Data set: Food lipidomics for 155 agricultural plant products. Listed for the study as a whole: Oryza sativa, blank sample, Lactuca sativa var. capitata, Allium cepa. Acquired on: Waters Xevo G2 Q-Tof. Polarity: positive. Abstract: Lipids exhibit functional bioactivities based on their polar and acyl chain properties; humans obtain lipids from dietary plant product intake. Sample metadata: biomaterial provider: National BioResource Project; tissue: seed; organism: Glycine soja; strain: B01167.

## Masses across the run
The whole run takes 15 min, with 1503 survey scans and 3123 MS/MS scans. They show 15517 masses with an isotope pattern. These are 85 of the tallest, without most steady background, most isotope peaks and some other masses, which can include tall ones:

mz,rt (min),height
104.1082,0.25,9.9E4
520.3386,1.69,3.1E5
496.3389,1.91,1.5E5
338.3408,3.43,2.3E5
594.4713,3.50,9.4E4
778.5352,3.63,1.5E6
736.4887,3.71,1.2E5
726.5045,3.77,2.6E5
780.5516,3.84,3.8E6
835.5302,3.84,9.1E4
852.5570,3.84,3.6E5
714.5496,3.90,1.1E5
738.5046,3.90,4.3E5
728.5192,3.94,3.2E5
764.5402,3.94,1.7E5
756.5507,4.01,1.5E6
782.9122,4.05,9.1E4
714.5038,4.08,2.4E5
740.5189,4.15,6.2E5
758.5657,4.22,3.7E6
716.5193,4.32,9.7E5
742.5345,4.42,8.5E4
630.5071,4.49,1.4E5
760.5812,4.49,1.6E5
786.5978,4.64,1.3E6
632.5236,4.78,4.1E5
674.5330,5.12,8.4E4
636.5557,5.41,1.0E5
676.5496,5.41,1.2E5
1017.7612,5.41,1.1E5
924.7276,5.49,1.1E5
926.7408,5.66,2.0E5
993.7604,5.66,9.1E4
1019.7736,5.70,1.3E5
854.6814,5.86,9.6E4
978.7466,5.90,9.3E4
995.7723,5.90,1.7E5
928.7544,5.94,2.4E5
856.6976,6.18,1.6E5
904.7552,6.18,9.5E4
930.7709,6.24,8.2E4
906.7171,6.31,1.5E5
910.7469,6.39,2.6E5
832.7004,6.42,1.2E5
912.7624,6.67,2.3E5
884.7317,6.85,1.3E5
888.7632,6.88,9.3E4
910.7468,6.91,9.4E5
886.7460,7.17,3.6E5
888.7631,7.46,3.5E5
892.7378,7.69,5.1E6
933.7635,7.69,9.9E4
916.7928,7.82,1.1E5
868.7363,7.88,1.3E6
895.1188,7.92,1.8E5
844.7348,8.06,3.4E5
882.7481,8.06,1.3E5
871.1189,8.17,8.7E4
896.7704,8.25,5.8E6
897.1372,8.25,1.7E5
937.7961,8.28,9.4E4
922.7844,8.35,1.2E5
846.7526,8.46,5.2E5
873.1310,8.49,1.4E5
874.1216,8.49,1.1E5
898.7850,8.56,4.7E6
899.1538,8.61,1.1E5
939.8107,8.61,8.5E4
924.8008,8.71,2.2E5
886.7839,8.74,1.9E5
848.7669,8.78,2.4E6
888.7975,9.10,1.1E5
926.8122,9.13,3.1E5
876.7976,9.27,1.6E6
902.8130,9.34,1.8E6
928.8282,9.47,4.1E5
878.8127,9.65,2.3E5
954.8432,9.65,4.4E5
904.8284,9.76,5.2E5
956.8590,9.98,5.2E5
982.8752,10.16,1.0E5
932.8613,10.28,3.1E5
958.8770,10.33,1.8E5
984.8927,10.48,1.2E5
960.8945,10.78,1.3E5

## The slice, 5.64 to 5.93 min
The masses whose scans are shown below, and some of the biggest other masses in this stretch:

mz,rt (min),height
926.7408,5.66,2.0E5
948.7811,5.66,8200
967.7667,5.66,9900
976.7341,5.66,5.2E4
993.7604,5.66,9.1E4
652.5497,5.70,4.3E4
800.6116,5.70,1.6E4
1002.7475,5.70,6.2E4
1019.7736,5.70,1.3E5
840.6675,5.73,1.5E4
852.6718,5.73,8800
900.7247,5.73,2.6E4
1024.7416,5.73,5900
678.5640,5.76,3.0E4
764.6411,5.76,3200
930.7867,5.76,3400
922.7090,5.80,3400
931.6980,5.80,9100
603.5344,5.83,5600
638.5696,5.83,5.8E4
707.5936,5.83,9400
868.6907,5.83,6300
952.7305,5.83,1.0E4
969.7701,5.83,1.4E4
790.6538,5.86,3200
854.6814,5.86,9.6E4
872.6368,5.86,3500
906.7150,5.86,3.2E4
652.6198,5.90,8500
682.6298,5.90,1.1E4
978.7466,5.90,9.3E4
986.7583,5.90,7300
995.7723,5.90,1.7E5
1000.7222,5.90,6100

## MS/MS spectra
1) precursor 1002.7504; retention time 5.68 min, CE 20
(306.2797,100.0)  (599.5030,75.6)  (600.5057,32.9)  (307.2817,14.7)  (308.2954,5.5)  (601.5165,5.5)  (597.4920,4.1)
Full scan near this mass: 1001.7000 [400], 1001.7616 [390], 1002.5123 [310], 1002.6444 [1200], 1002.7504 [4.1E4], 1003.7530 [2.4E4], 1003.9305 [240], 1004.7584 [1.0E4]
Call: Ion C59H105NO9P+, likely [M+H]+ of C59H104NO9P; structure open. Confidence 0.94.
Annotated peaks: 308.2954: C20H38NO+; 306.2797: C20H36NO+

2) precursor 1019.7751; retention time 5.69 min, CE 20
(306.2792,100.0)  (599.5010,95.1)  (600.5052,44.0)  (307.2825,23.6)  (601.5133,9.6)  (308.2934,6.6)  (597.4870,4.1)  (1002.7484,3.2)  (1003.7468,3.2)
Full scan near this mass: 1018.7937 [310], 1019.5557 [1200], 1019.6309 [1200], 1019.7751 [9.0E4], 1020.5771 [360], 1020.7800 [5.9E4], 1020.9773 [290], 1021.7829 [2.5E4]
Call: Appears at about the same time as scan 1, and together they fit one molecule, C59H104NO9P, as [M+H]+ there and [M+NH4]+ here. The ion is then C59H108N2O9P+.
Annotated peaks: 306.2792: C20H36NO+

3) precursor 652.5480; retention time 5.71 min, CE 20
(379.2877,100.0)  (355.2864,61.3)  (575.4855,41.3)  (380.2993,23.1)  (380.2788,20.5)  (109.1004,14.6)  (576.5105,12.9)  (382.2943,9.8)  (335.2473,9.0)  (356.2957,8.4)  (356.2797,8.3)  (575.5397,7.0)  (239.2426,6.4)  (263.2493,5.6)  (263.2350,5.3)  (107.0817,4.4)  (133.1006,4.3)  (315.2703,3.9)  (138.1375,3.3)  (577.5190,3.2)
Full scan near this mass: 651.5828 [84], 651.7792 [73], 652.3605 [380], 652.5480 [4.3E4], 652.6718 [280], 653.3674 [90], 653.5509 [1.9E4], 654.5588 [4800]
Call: Ion formula probably C39H74NO6+. Confidence 0.84.
Annotated peaks: 575.5397: C38H71O3+; 382.2943: C22H40NO4+; 380.2993: C19H42NO6+; 380.2788: C22H38NO4+; 379.2877: C23H39O4+; 356.2957: C24H38NO+; 356.2797: C20H38NO4+; 355.2864: C21H39O4+; 133.1006: C10H13+; 109.1004: C8H13+

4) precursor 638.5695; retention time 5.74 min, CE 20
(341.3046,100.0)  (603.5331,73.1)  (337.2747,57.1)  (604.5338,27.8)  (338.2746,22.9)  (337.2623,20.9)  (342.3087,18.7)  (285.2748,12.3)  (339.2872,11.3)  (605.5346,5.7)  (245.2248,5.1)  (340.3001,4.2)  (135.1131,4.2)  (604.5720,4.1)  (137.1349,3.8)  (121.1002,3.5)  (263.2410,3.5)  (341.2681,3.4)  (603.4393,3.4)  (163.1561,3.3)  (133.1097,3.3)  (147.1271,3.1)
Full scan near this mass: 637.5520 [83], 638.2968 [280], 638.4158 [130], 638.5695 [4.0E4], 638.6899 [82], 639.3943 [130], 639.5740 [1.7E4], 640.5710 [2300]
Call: Ion formula C39H76NO5+; adduct and structure open. Confidence 1.00.
Annotated peaks: 603.5331: C39H71O4+; 341.3046: C21H41O3+; 340.3001: C24H38N+; 337.2747: C21H37O3+

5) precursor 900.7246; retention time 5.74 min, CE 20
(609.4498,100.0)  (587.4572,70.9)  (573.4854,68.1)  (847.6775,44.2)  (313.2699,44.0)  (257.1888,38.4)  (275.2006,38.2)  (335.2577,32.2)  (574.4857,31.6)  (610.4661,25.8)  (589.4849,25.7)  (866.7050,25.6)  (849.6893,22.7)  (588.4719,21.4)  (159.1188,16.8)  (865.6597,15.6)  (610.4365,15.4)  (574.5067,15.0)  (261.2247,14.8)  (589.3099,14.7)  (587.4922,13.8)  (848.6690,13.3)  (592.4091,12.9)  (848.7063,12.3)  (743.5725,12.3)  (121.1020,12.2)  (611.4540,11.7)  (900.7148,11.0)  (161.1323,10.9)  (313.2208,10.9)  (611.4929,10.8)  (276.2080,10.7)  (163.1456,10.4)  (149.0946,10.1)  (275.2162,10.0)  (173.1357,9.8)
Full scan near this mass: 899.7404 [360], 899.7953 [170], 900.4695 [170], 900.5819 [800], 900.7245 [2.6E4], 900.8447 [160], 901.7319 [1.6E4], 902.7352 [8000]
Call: Ion formula probably C55H98NO8+. A better scan would help confirm this. Confidence 0.78.
Annotated peaks: 848.7063: C51H94NO8+; 847.6775: C55H91O6+; 611.4929: C36H67O7+; 610.4661: C35H64NO7+; 610.4365: C34H60NO8+; 589.4849: C37H65O5+; 587.4922: C34H67O7+; 574.5067: C33H68NO6+; 574.4857: C36H64NO4+; 573.4854: C37H65O4+; 335.2577: C21H35O3+; 275.2006: C18H27O2+; 261.2247: C18H29O+; 161.1323: C12H17+; 159.1188: C12H15+; 121.1020: C9H13+

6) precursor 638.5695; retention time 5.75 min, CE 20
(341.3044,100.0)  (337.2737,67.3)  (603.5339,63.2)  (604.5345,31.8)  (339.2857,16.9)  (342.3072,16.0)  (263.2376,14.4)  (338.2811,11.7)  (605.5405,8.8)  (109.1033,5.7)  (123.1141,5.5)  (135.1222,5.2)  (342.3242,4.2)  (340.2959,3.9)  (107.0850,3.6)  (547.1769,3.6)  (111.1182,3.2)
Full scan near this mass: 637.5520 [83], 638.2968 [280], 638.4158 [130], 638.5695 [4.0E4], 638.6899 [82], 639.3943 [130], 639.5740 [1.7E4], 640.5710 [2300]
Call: Ion formula C39H76NO5+; adduct and structure open. Confidence 1.00.
Annotated peaks: 604.5345: C38H70NO4+; 603.5339: C39H71O4+; 341.3044: C21H41O3+; 337.2737: C21H37O3+; 263.2376: C18H31O+

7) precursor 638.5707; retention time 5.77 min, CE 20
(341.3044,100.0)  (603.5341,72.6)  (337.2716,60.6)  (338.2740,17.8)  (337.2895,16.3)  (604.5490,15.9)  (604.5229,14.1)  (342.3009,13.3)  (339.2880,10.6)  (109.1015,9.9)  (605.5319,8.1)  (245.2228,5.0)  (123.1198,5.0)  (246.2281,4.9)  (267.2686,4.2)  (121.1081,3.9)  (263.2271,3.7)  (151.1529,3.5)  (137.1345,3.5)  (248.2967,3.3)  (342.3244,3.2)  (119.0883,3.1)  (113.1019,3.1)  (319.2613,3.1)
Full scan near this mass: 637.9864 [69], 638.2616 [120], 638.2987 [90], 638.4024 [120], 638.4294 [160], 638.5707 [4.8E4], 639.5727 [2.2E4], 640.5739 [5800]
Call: Lipid: DG 18:0_18:2 (C39H72O5, [M+NH4]+).
Annotated peaks: 603.5341: C39H71O4+; 342.3009: C20H40NO3+; 341.3044: C21H41O3+; 339.2880: C21H39O3+; 337.2895: C25H37+; 267.2686: C18H35O+; 109.1015: C8H13+

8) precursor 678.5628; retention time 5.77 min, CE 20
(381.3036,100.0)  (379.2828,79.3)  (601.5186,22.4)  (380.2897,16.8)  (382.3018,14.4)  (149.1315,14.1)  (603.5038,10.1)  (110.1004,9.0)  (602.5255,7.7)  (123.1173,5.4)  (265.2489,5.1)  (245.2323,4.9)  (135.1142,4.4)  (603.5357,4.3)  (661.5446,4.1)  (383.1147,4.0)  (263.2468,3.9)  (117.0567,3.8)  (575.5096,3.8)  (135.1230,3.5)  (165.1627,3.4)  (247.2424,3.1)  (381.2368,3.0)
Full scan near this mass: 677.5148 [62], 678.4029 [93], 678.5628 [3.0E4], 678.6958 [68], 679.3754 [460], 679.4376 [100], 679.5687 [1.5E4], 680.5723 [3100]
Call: Ion formula probably C41H76NO6+.
Annotated peaks: 661.5446: C41H73O6+; 603.5357: C39H71O4+; 603.5038: C38H67O5+; 601.5186: C39H69O4+; 381.3036: C23H41O4+; 379.2828: C23H39O4+; 123.1173: C9H15+

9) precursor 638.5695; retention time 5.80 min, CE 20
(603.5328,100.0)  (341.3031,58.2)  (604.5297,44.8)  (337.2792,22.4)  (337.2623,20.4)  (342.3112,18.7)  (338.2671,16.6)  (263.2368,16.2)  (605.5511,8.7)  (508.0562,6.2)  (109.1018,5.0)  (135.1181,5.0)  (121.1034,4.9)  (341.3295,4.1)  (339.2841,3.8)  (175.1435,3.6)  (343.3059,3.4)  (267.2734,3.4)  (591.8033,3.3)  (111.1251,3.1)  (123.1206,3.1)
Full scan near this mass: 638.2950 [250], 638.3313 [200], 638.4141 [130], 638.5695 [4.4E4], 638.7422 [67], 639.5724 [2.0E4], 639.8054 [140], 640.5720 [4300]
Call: Ion formula C39H76NO5+; adduct and structure open. Confidence 1.00. Likely class: Glycerolipids.
Annotated peaks: 604.5297: C38H70NO4+; 603.5328: C39H71O4+; 263.2368: C18H31O+; 135.1181: C10H15+; 109.1018: C8H13+

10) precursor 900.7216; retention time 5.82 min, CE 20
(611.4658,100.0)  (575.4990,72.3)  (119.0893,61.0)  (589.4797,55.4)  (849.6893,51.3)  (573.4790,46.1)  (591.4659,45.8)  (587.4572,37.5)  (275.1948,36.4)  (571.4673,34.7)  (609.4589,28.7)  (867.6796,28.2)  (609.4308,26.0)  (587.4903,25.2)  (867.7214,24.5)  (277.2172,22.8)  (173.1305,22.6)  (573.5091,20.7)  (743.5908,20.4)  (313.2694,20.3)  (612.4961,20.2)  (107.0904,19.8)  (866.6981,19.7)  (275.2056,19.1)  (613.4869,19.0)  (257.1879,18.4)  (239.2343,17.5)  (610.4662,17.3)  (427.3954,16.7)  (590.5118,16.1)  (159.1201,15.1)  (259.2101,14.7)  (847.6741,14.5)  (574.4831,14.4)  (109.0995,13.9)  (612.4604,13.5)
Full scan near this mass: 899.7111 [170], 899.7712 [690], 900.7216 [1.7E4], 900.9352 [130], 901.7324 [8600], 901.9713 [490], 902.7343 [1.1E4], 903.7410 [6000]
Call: Ion formula probably C55H98NO8+. A better scan would help confirm this. Confidence 0.75.
Annotated peaks: 866.6981: C54H92NO7+; 743.5908: C46H79O7+; 613.4869: C39H65O5+; 612.4961: C39H66NO4+; 612.4604: C38H62NO5+; 611.4658: C39H63O5+; 610.4662: C35H64NO7+; 591.4659: C36H63O6+; 587.4903: C34H67O7+; 573.5091: C34H69O6+; 427.3954: C30H51O+; 277.2172: C18H29O2+

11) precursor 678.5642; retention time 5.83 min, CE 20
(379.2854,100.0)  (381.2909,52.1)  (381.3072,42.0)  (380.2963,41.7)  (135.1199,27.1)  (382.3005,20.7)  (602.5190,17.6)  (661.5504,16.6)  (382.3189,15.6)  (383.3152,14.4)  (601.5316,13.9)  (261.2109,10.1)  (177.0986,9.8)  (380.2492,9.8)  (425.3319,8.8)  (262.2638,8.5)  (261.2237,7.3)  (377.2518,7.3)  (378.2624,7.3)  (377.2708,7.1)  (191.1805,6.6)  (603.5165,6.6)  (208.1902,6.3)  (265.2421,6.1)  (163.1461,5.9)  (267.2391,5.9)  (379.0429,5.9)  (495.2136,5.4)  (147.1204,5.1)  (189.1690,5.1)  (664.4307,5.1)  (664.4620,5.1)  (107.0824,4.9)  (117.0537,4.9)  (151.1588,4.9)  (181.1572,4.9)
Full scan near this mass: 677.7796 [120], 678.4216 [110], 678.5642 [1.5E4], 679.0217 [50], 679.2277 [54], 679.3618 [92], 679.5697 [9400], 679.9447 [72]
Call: Ion formula probably C41H76NO6+. Confidence 0.79.
Annotated peaks: 602.5190: C38H68NO4+; 425.3319: C25H45O5+; 383.3152: C23H43O4+; 379.2854: C23H39O4+; 378.2624: C22H36NO4+; 377.2708: C23H37O4+; 261.2237: C18H29O+; 191.1805: C14H23+

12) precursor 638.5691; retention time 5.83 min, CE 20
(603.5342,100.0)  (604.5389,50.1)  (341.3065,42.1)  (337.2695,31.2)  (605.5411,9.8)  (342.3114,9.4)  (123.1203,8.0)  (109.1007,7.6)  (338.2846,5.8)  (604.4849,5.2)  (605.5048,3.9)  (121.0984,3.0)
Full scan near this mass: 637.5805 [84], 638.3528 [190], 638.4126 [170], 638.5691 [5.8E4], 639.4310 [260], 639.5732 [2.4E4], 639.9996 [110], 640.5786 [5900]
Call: Ion formula probably C39H76NO5+.
Annotated peaks: 603.5342: C39H71O4+; 341.3065: C21H41O3+; 338.2846: C24H36N+; 109.1007: C8H13+

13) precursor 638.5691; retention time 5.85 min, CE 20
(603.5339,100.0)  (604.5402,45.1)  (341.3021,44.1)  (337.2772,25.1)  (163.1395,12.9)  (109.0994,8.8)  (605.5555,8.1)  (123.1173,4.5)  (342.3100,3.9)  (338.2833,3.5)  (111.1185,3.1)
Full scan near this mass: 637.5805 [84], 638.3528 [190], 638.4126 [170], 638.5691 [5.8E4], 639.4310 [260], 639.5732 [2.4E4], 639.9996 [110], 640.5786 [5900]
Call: Ion C39H76NO5+, likely [M+NH4]+ of C39H72O5; structure open. Confidence 0.98. Likely class: Glycerolipids.
Annotated peaks: 603.5339: C39H71O4+; 337.2772: C21H37O3+; 123.1173: C9H15+

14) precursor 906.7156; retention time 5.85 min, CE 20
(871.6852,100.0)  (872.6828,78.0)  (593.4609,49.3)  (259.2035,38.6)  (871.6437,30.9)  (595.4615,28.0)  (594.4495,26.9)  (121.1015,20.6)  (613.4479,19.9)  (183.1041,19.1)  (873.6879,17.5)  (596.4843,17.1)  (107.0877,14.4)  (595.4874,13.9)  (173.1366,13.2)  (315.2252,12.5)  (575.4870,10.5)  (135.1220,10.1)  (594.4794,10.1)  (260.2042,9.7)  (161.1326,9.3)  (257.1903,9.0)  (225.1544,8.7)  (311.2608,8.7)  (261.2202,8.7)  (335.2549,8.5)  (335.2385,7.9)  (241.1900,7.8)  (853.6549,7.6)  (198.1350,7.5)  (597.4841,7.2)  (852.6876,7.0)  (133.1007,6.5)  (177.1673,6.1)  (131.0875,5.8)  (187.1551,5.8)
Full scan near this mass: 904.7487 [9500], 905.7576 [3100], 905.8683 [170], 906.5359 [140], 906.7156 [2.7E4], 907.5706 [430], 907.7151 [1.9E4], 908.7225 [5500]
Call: Ion formula probably C57H96NO7+. Confidence 0.53.
Annotated peaks: 872.6828: C56H90NO6+; 871.6852: C57H91O6+; 852.6876: C57H90NO4+; 613.4479: C38H61O6+; 595.4615: C35H63O7+; 594.4794: C35H64NO6+; 593.4609: C39H61O4+; 335.2385: C24H31O+; 311.2608: C19H35O3+; 261.2202: C18H29O+; 257.1903: C18H25O+; 161.1326: C12H17+; 133.1007: C10H13+; 131.0875: C10H11+; 121.1015: C9H13+

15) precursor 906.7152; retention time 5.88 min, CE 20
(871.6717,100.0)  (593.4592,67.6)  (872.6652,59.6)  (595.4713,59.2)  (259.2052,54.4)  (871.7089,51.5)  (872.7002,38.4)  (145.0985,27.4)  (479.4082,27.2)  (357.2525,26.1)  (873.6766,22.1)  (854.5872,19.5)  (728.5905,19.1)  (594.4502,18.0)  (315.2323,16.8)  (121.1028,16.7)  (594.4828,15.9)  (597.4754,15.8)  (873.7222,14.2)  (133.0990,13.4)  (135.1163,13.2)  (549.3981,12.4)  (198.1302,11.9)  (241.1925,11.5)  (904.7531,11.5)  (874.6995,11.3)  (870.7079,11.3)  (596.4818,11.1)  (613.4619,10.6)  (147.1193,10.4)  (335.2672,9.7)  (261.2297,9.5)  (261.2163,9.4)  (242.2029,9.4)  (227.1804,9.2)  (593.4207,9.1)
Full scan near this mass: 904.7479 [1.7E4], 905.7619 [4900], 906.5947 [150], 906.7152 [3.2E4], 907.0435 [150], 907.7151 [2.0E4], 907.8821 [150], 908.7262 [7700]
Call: Ion formula probably C57H96NO7+. A better scan would help confirm this. Confidence 0.82.
Annotated peaks: 874.6995: C56H92NO6+; 870.7079: C57H92NO5+; 728.5905: C45H78NO6+; 595.4713: C39H63O4+; 593.4592: C39H61O4+; 593.4207: C38H57O5+; 549.3981: C36H53O4+; 479.4082: C30H55O4+; 315.2323: C21H31O2+; 259.2052: C18H27O+; 227.1804: C17H23+; 198.1302: C14H16N+; 135.1163: C10H15+; 121.1028: C9H13+

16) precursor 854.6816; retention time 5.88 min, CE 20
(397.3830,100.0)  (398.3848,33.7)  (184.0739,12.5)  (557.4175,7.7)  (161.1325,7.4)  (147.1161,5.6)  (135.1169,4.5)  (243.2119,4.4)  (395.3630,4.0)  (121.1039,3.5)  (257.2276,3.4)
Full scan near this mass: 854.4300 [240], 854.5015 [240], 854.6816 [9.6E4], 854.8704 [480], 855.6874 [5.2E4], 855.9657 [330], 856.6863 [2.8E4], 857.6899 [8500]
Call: Ion C53H92NO7+, likely [M+NH4]+ of C53H88O7; structure open. Confidence 0.93. Likely class: Steroids and steroid derivatives.
Annotated peaks: 397.3830: C29H49+; 243.2119: C18H27+; 161.1325: C12H17+; 135.1169: C10H15+
Ranked candidates for C53H88O7 [M+NH4]+: CCCCCC=CCC=CCC=CCCCCC(=O)OCC1OC(OC2CCC3(C)C(=CCC4C3CCC3(C)C(C(C)CCC(CC)C(C)C)CCC43)C2)C(O)C(O)C1O (in silico): 15%; other: 85%

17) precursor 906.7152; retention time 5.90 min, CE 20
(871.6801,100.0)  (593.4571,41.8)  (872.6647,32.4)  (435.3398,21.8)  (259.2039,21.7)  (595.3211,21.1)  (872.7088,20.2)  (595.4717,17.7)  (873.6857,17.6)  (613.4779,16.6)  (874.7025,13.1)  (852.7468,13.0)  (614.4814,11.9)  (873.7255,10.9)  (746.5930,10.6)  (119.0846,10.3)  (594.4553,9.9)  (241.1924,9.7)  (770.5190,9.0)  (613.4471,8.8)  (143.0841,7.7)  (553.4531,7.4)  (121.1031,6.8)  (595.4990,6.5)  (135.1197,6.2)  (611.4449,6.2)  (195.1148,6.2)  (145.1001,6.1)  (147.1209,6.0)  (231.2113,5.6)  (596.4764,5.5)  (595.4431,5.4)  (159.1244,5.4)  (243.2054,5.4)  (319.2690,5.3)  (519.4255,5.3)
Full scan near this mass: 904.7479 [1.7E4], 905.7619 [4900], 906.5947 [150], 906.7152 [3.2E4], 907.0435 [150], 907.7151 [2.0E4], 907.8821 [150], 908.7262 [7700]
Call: Ion formula probably C57H96NO7+. A better scan would help confirm this. Confidence 0.82.
Annotated peaks: 874.7025: C56H92NO6+; 871.6801: C57H91O6+; 746.5930: C45H80NO7+; 614.4814: C38H64NO5+; 613.4471: C38H61O6+; 595.4717: C39H63O4+; 595.4431: C38H59O5+; 594.4553: C38H60NO4+; 593.4571: C39H61O4+; 231.2113: C17H27+; 121.1031: C9H13+

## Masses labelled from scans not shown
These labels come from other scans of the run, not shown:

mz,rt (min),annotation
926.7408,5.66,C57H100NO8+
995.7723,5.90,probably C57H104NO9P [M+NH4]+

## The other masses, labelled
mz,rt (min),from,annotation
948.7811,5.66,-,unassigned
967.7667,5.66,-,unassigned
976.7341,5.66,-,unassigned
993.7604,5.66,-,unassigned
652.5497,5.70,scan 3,tentatively C39H74NO6+
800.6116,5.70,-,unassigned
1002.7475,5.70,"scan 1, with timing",probably [M+H]+ of the molecule that gives 1019.7736 (C59H104NO9P)
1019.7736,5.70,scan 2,probably C59H104NO9P [M+NH4]+
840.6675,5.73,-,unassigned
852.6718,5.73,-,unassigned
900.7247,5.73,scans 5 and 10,tentatively C55H98NO8+
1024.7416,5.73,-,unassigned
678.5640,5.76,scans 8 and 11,tentatively C41H76NO6+
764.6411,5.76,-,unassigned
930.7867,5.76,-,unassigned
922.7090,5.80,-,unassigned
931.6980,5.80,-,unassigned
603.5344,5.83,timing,probably [M+H-H2O]+ of the molecule that gives 638.5696 (DG 18:0_18:2)
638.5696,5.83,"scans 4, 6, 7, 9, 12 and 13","DG 18:0_18:2, C39H72O5 [M+NH4]+"
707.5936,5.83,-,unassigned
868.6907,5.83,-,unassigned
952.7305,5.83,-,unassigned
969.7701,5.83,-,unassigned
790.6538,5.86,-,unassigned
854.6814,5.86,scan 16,probably C53H88O7 [M+NH4]+
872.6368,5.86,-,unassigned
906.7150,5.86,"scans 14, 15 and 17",tentatively C57H96NO7+
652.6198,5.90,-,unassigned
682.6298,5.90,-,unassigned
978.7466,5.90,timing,probably [M+H]+ of the molecule that gives 995.7723 (C57H104NO9P)
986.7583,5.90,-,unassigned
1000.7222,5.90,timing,probably [M+Na]+ of the molecule that gives 995.7723 (C57H104NO9P)

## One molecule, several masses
- At 5.70 min, 2 masses probably come from one molecule, C59H104NO9P: 1019.7736 [M+NH4]+ and 1002.7475 [M+H]+.
- At 5.83 min, 2 masses probably come from one molecule, DG 18:0_18:2 (C39H72O5): 638.5696 [M+NH4]+ and 603.5344 [M+H-H2O]+.
- At 5.90 min, 3 masses probably come from one molecule, C57H104NO9P: 995.7723 [M+NH4]+, 978.7466 [M+H]+ and 1000.7222 [M+Na]+.